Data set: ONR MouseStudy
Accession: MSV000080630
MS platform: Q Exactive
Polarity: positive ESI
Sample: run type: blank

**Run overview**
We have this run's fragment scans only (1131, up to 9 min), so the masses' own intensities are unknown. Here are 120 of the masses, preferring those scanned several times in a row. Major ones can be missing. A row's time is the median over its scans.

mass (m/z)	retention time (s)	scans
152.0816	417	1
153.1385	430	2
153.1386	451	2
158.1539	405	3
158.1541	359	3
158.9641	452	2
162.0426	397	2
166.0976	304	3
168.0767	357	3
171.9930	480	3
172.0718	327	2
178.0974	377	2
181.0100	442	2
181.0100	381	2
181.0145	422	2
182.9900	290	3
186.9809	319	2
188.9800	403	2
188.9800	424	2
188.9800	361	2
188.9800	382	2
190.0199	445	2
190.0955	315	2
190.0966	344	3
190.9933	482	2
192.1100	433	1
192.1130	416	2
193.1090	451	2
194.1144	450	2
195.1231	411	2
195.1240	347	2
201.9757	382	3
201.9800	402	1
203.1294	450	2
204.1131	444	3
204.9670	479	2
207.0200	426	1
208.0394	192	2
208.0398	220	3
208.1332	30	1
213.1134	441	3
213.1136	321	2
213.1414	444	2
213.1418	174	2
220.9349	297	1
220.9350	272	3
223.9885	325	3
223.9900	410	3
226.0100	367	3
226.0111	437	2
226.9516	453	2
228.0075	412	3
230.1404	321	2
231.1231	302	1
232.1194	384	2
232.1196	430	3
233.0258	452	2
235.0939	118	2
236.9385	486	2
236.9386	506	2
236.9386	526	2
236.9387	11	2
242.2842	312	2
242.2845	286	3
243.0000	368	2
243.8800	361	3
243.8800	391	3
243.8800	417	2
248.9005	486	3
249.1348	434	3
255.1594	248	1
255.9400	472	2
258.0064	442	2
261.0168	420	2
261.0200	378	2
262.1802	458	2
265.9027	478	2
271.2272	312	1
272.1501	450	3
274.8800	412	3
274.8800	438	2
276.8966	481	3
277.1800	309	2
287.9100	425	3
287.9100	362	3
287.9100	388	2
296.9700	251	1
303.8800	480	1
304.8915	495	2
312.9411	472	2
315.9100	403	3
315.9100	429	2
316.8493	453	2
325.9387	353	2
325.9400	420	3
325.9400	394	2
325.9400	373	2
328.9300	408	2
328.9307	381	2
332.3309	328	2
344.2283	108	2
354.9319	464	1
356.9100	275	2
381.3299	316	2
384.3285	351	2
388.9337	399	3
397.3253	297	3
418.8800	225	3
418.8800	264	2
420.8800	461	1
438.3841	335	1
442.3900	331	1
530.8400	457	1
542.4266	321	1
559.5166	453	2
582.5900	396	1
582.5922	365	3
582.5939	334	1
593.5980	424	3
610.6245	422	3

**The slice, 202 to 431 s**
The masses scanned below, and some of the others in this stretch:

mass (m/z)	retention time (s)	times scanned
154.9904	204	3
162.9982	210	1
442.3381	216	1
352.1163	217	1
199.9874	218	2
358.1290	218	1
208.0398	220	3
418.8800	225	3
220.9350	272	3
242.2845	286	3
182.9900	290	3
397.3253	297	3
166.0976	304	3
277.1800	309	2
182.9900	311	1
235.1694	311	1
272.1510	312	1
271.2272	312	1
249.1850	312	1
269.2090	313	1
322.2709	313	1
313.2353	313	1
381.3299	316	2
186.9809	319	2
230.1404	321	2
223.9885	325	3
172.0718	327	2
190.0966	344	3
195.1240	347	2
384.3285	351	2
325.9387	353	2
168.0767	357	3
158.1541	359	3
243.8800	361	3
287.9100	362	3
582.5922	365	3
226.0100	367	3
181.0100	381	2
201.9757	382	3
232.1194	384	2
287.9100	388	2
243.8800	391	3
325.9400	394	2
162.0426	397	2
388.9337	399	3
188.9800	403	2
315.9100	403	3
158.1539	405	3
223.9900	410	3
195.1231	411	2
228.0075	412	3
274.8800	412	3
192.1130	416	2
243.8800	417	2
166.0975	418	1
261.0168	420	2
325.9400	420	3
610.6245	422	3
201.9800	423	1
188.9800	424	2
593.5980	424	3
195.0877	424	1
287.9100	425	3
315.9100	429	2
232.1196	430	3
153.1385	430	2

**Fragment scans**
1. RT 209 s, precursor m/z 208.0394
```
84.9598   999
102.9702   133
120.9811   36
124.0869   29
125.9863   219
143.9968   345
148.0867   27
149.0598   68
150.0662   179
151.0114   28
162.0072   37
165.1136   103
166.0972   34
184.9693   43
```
Reads as inorganic or metal-containing ion.

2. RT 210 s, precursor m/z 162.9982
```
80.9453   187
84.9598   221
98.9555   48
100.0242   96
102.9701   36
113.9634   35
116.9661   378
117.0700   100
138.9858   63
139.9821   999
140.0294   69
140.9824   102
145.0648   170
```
Reads as inorganic or metal-containing ion.

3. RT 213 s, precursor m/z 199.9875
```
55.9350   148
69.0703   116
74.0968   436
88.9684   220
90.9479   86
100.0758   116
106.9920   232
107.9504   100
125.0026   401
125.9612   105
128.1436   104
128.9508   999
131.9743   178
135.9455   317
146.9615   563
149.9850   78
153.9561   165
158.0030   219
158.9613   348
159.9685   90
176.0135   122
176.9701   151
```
Reads as inorganic or metal-containing ion.

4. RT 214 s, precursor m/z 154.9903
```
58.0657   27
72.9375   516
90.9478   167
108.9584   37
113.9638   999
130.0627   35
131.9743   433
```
Reads as inorganic or metal-containing ion.

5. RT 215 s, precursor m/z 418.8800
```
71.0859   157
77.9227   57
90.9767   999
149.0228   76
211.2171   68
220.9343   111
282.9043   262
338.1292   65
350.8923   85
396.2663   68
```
Reads as inorganic or metal-containing ion.

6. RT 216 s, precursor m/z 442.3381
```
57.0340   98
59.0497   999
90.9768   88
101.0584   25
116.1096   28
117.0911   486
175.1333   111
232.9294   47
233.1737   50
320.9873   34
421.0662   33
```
[M+NH4]+ of C21H44O8, probably PPG (7), CC(O)COC(C)COC(C)COC(C)COC(C)COC(C)COC(C)CO. Class: Organooxygen compounds.
Annotated peaks: 57.0340: C3H5O+ | 59.0497: C3H7O+ | 117.0911: C6H13O2+ | 175.1333: C9H19O3+ | 233.1737: C12H25O4+
Possible structures for C21H44O8 [M+NH4]+ (probability): PPG (7), CC(O)COC(C)COC(C)COC(C)COC(C)COC(C)COC(C)CO 84% | CC(O)COCC(C)OCC(C)OCC(C)OCC(C)OCC(C)OCC(C)O 3% | none of these 13%

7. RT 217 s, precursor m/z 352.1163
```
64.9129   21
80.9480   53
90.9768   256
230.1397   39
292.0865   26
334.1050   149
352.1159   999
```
Ion formula probably C18H19NNaO5+. This scan alone may not settle the call.

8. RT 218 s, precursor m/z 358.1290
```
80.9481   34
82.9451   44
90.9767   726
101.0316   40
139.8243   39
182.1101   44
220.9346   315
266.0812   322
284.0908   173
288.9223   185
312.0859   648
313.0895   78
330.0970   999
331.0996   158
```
Ion formula probably C19H20NO6+.
Annotated peaks: 266.0812: C16H12NO3+ (C3H8O3 lost) | 284.0908: C16H14NO4+ (C3H6O2 lost) | 312.0859: C17H14NO5+ (C2H6O lost) | 330.0970: C17H16NO6+ (C2H4 lost)

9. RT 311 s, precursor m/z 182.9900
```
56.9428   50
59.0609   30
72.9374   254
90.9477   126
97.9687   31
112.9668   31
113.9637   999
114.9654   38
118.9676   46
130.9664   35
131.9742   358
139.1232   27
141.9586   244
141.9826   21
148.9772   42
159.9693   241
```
Reads as inorganic or metal-containing ion.

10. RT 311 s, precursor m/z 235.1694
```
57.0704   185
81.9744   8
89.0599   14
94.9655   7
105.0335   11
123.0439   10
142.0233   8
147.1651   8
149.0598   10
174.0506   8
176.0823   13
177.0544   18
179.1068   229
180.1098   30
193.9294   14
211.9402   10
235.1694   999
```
Tentatively 3,5-Ditert-butyl-4-hydroxybenzaldehyde, CC(C)(C)c1cc(C=O)cc(C(C)(C)C)c1O or a related isomer (C15H22O2, [M+H]+).
Annotated peaks: 57.0704: C4H9+ | 105.0335: C7H5O+ | 123.0439: C7H7O2+ | 149.0598: C9H9O2+ (C6H14 lost) | 179.1068: C11H15O2+ (C4H8 lost) | 235.1694: C15H23O2+ (precursor)
Possible structures for C15H22O2 [M+H]+ (probability): 3,5-Ditert-butyl-4-hydroxybenzaldehyde, CC(C)(C)c1cc(C=O)cc(C(C)(C)C)c1O 38% | 3,5-Di-tert-butylsalicylaldehyde, CC(C)(C)c1cc(C=O)c(O)c(C(C)(C)C)c1 19% | 3,5-Di-tert-butylbenzoic acid, CC(C)(C)c1cc(C(=O)O)cc(C(C)(C)C)c1 3% | none of these 40%

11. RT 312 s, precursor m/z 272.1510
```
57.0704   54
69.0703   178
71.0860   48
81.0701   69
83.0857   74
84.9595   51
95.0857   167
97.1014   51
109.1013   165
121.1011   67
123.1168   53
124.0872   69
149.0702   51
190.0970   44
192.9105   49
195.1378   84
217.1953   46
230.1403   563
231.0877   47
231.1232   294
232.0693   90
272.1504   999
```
Ion formula probably C14H18N5O+. This ion alone may not settle the call.
Annotated peaks: 57.0704: C4H9+ | 69.0703: C5H9+ | 71.0860: C5H11+ | 81.0701: C6H9+ | 83.0857: C6H11+ | 95.0857: C7H11+ | 97.1014: C7H13+ | 109.1013: C8H13+ | 121.1011: C9H13+ | 123.1168: C9H15+ | 124.0872: C6H10N3+ | 149.0702: C8H9N2O+ | 190.0970: C10H12N3O+ (C4H6N2 lost) | 230.1403: C12H16N5+ (C2H2O lost) | 231.1232: C12H15N4O+ (C2H3N lost) | 272.1504: C14H18N5O+ (precursor)

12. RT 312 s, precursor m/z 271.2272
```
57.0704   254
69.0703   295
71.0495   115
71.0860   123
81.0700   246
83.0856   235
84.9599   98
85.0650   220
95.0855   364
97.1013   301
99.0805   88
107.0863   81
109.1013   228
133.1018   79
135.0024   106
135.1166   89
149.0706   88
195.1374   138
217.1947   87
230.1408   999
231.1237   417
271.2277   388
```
Ion formula C16H31O3+; adduct and structure open.
Annotated peaks: 57.0704: C4H9+ | 69.0703: C5H9+ | 71.0495: C4H7O+ | 71.0860: C5H11+ | 81.0700: C6H9+ | 83.0856: C6H11+ | 85.0650: C5H9O+ | 95.0855: C7H11+ | 97.1013: C7H13+ | 99.0805: C6H11O+ | 107.0863: C8H11+ | 109.1013: C8H13+ | 133.1018: C10H13+ | 135.1166: C10H15+ | 217.1947: C16H25+ (3 H2O lost) | 271.2277: C16H31O3+ (precursor)

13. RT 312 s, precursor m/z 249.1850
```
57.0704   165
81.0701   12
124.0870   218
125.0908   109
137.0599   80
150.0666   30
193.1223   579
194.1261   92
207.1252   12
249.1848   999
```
[M+H]+ of C16H24O2, probably 3',5'-Bis(tert-butyl)-4'-hydroxyacetophenone, CC(=O)c1cc(C(C)(C)C)c(O)c(C(C)(C)C)c1.
Annotated peaks: 57.0704: C4H9+ from *C(C)(C)C | 137.0599: C8H9O2+ | 193.1223: C12H17O2+ from *c1cc(C(C)=O)cc(C(C)(C)C)c1O | 249.1848: C16H25O2+ (precursor)
Possible structures for C16H24O2 [M+H]+ (probability): 3',5'-Bis(tert-butyl)-4'-hydroxyacetophenone, CC(=O)c1cc(C(C)(C)C)c(O)c(C(C)(C)C)c1 71% | methyl 3,5-ditert-butylbenzoate, COC(=O)c1cc(C(C)(C)C)cc(C(C)(C)C)c1 6% | 3,5-ditert-butyl-2-methoxybenzaldehyde, COc1c(C=O)cc(C(C)(C)C)cc1C(C)(C)C 4% | none of these 19%

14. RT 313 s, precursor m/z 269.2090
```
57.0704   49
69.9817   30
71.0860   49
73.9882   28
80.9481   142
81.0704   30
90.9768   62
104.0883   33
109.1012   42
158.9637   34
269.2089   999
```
No confident formula. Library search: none.

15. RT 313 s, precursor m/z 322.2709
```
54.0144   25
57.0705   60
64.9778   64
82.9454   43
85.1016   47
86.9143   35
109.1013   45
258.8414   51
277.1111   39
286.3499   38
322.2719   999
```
Ion formula C18H37NNaO2+; adduct and structure open. This ion alone may not settle the call.

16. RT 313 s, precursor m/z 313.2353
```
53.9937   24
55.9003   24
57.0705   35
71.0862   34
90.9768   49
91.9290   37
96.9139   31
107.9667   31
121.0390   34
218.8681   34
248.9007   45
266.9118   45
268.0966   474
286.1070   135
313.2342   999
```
No confident formula. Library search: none.

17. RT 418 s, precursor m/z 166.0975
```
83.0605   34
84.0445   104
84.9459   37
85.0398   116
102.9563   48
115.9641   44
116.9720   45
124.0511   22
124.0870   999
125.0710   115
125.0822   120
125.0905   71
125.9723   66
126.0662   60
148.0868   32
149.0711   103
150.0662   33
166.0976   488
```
Likely formula C8H11N3O ([M+H]+, ion C8H12N3O+).
Annotated peaks: 84.0445: C4H6NO+ (C4H6N2 lost) | 85.0398: C3H5N2O+ (C5H7N lost) | 124.0870: C6H10N3+ (C2H2O lost) | 125.0710: C6H9N2O+ (C2H3N lost) | 126.0662: C5H8N3O+ (C3H4 lost) | 149.0711: C8H9N2O+ (NH3 lost) | 166.0976: C8H12N3O+ (precursor)
Possible structures for C8H11N3O [M+H]+ (probability): N-(2,5-dimethylpyrimidin-4-yl)acetamide, CC(=O)Nc1nc(C)ncc1C (in silico) 9% | CC(=O)Nc1cnc(C)nc1C (in silico) 4% | CC(=O)Nc1nc(C)cnc1C (in silico) 4% | none of these 83%

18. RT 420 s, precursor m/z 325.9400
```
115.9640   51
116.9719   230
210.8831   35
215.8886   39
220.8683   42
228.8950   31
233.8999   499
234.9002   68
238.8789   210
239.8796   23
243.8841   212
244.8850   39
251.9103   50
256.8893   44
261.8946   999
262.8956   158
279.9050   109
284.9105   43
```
Reads as inorganic or metal-containing ion.

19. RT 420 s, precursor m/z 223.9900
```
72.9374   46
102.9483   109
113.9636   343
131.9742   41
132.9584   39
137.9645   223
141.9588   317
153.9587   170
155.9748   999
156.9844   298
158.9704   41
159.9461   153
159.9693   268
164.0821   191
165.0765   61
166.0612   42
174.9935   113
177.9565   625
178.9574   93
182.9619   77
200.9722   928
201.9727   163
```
Reads as inorganic or metal-containing ion.

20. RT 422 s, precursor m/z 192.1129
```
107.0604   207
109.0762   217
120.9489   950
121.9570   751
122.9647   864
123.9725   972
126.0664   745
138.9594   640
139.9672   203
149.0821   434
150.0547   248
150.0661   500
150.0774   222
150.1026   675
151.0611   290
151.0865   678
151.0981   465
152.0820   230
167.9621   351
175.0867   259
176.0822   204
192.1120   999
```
Ion formula probably C10H14N3O+. This spectrum alone may not be enough to confirm it.

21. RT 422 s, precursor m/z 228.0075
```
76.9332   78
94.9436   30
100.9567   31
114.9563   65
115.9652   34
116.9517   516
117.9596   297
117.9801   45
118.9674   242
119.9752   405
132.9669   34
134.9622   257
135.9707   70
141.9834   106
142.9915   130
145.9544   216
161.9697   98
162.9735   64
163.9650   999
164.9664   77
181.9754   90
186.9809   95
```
Reads as inorganic or metal-containing ion.

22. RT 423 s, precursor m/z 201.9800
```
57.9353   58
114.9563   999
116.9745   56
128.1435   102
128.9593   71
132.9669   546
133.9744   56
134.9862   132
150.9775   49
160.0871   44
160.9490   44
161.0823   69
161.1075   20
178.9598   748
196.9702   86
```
Reads as inorganic or metal-containing ion.

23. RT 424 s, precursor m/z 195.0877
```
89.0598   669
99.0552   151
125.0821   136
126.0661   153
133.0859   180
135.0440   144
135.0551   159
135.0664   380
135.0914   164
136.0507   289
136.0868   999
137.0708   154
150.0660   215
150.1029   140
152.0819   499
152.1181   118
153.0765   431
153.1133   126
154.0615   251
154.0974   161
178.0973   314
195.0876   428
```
Likely formula C8H10N4O2 ([M+H]+, ion C8H11N4O2+).
Annotated peaks: 99.0552: C4H7N2O+ (C4H4N2O lost) | 125.0821: C5H9N4+ (C3H2O2 lost) | 126.0661: C5H8N3O+ (C3H3NO lost) | 135.0551: C7H7N2O+ (CH4N2O lost) | 135.0664: C6H7N4+ (C2H4O2 lost) | 136.0507: C6H6N3O+ (C2H5NO lost) | 136.0868: C7H10N3+ (CHNO2 lost) | 137.0708: C7H9N2O+ (CH2N2O lost) | 150.0660: C7H8N3O+ (CH3NO lost) | 152.0819: C7H10N3O+ (HNCO lost) | 153.0765: C6H9N4O+ (C2H2O lost) | 154.0615: C6H8N3O2+ (C2H3N lost) | 195.0876: C8H11N4O2+ (precursor)
Possible structures for C8H10N4O2 [M+H]+ (probability): CC(=O)Nc1cc(NC(C)=O)ncn1 10% | none of these 90%

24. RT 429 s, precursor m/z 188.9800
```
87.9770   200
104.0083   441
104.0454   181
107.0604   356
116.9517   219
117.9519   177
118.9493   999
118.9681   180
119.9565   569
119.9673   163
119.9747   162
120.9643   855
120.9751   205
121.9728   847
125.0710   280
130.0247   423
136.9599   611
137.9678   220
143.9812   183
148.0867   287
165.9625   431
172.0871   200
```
Reads as inorganic or metal-containing ion.

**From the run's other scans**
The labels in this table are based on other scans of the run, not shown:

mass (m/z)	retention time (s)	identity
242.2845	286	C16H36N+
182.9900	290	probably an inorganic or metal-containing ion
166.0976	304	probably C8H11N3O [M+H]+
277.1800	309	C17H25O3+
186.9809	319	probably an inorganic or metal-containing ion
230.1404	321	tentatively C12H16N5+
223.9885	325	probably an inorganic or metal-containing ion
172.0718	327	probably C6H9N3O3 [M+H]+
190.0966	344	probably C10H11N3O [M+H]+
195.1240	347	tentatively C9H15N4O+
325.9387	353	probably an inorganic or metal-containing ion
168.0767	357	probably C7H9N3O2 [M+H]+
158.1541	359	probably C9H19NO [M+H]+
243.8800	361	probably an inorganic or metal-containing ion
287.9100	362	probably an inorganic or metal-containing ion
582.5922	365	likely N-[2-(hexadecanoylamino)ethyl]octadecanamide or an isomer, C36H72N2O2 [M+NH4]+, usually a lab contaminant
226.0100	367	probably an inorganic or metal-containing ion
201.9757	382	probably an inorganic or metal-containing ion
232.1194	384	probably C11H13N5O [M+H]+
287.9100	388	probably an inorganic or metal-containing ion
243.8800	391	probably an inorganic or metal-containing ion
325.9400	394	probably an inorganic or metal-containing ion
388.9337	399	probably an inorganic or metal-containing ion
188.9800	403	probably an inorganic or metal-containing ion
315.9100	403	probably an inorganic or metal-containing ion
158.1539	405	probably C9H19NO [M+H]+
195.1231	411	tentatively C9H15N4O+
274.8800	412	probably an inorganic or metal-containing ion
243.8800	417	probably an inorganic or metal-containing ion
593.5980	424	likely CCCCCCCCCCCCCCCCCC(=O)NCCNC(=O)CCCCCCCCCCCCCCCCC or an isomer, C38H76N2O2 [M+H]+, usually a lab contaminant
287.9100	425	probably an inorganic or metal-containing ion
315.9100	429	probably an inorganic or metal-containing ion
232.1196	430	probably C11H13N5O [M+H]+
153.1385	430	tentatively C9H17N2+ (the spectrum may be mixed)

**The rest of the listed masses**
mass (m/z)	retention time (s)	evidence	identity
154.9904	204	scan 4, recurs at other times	probably an inorganic or metal-containing ion (perhaps background, or a peak's tail)
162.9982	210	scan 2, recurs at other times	probably an inorganic or metal-containing ion (perhaps background, or a peak's tail)
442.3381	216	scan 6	likely PPG (7), C21H44O8 [M+NH4]+, usually a lab contaminant
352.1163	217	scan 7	tentatively C18H19NNaO5+
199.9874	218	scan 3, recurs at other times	probably an inorganic or metal-containing ion (perhaps background, or a peak's tail)
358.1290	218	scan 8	tentatively C19H20NO6+
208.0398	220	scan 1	probably an inorganic or metal-containing ion
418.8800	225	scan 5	probably an inorganic or metal-containing ion
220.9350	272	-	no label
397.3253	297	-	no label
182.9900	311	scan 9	probably an inorganic or metal-containing ion
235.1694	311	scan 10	tentatively 3,5-Ditert-butyl-4-hydroxybenzaldehyde or an isomer, C15H22O2 [M+H]+, usually a lab contaminant
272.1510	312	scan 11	tentatively C14H18N5O+
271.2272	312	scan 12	C16H31O3+
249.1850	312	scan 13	likely 3',5'-Bis(tert-butyl)-4'-hydroxyacetophenone, C16H24O2 [M+H]+, usually a lab contaminant
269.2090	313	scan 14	no label
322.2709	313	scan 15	probably C18H37NNaO2+
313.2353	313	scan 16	no label
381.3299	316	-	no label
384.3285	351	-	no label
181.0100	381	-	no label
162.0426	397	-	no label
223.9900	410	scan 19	probably an inorganic or metal-containing ion
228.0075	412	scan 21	probably an inorganic or metal-containing ion
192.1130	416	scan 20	tentatively C10H14N3O+
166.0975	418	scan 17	probably C8H11N3O [M+H]+
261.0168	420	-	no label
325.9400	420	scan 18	probably an inorganic or metal-containing ion
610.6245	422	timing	probably [M+NH4]+ of the molecule that gives 593.5980 (C38H76N2O2), usually a lab contaminant
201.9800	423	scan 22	probably an inorganic or metal-containing ion
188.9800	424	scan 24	probably an inorganic or metal-containing ion
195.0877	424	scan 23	probably C8H10N4O2 [M+H]+

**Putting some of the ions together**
- At 424 s, 2 masses probably come from one molecule, likely CCCCCCCCCCCCCCCCCC(=O)NCCNC(=O)CCCCCCCCCCCCCCCCC or an isomer (C38H76N2O2), usually a lab contaminant: 593.5980 [M+H]+ and 610.6245 [M+NH4]+.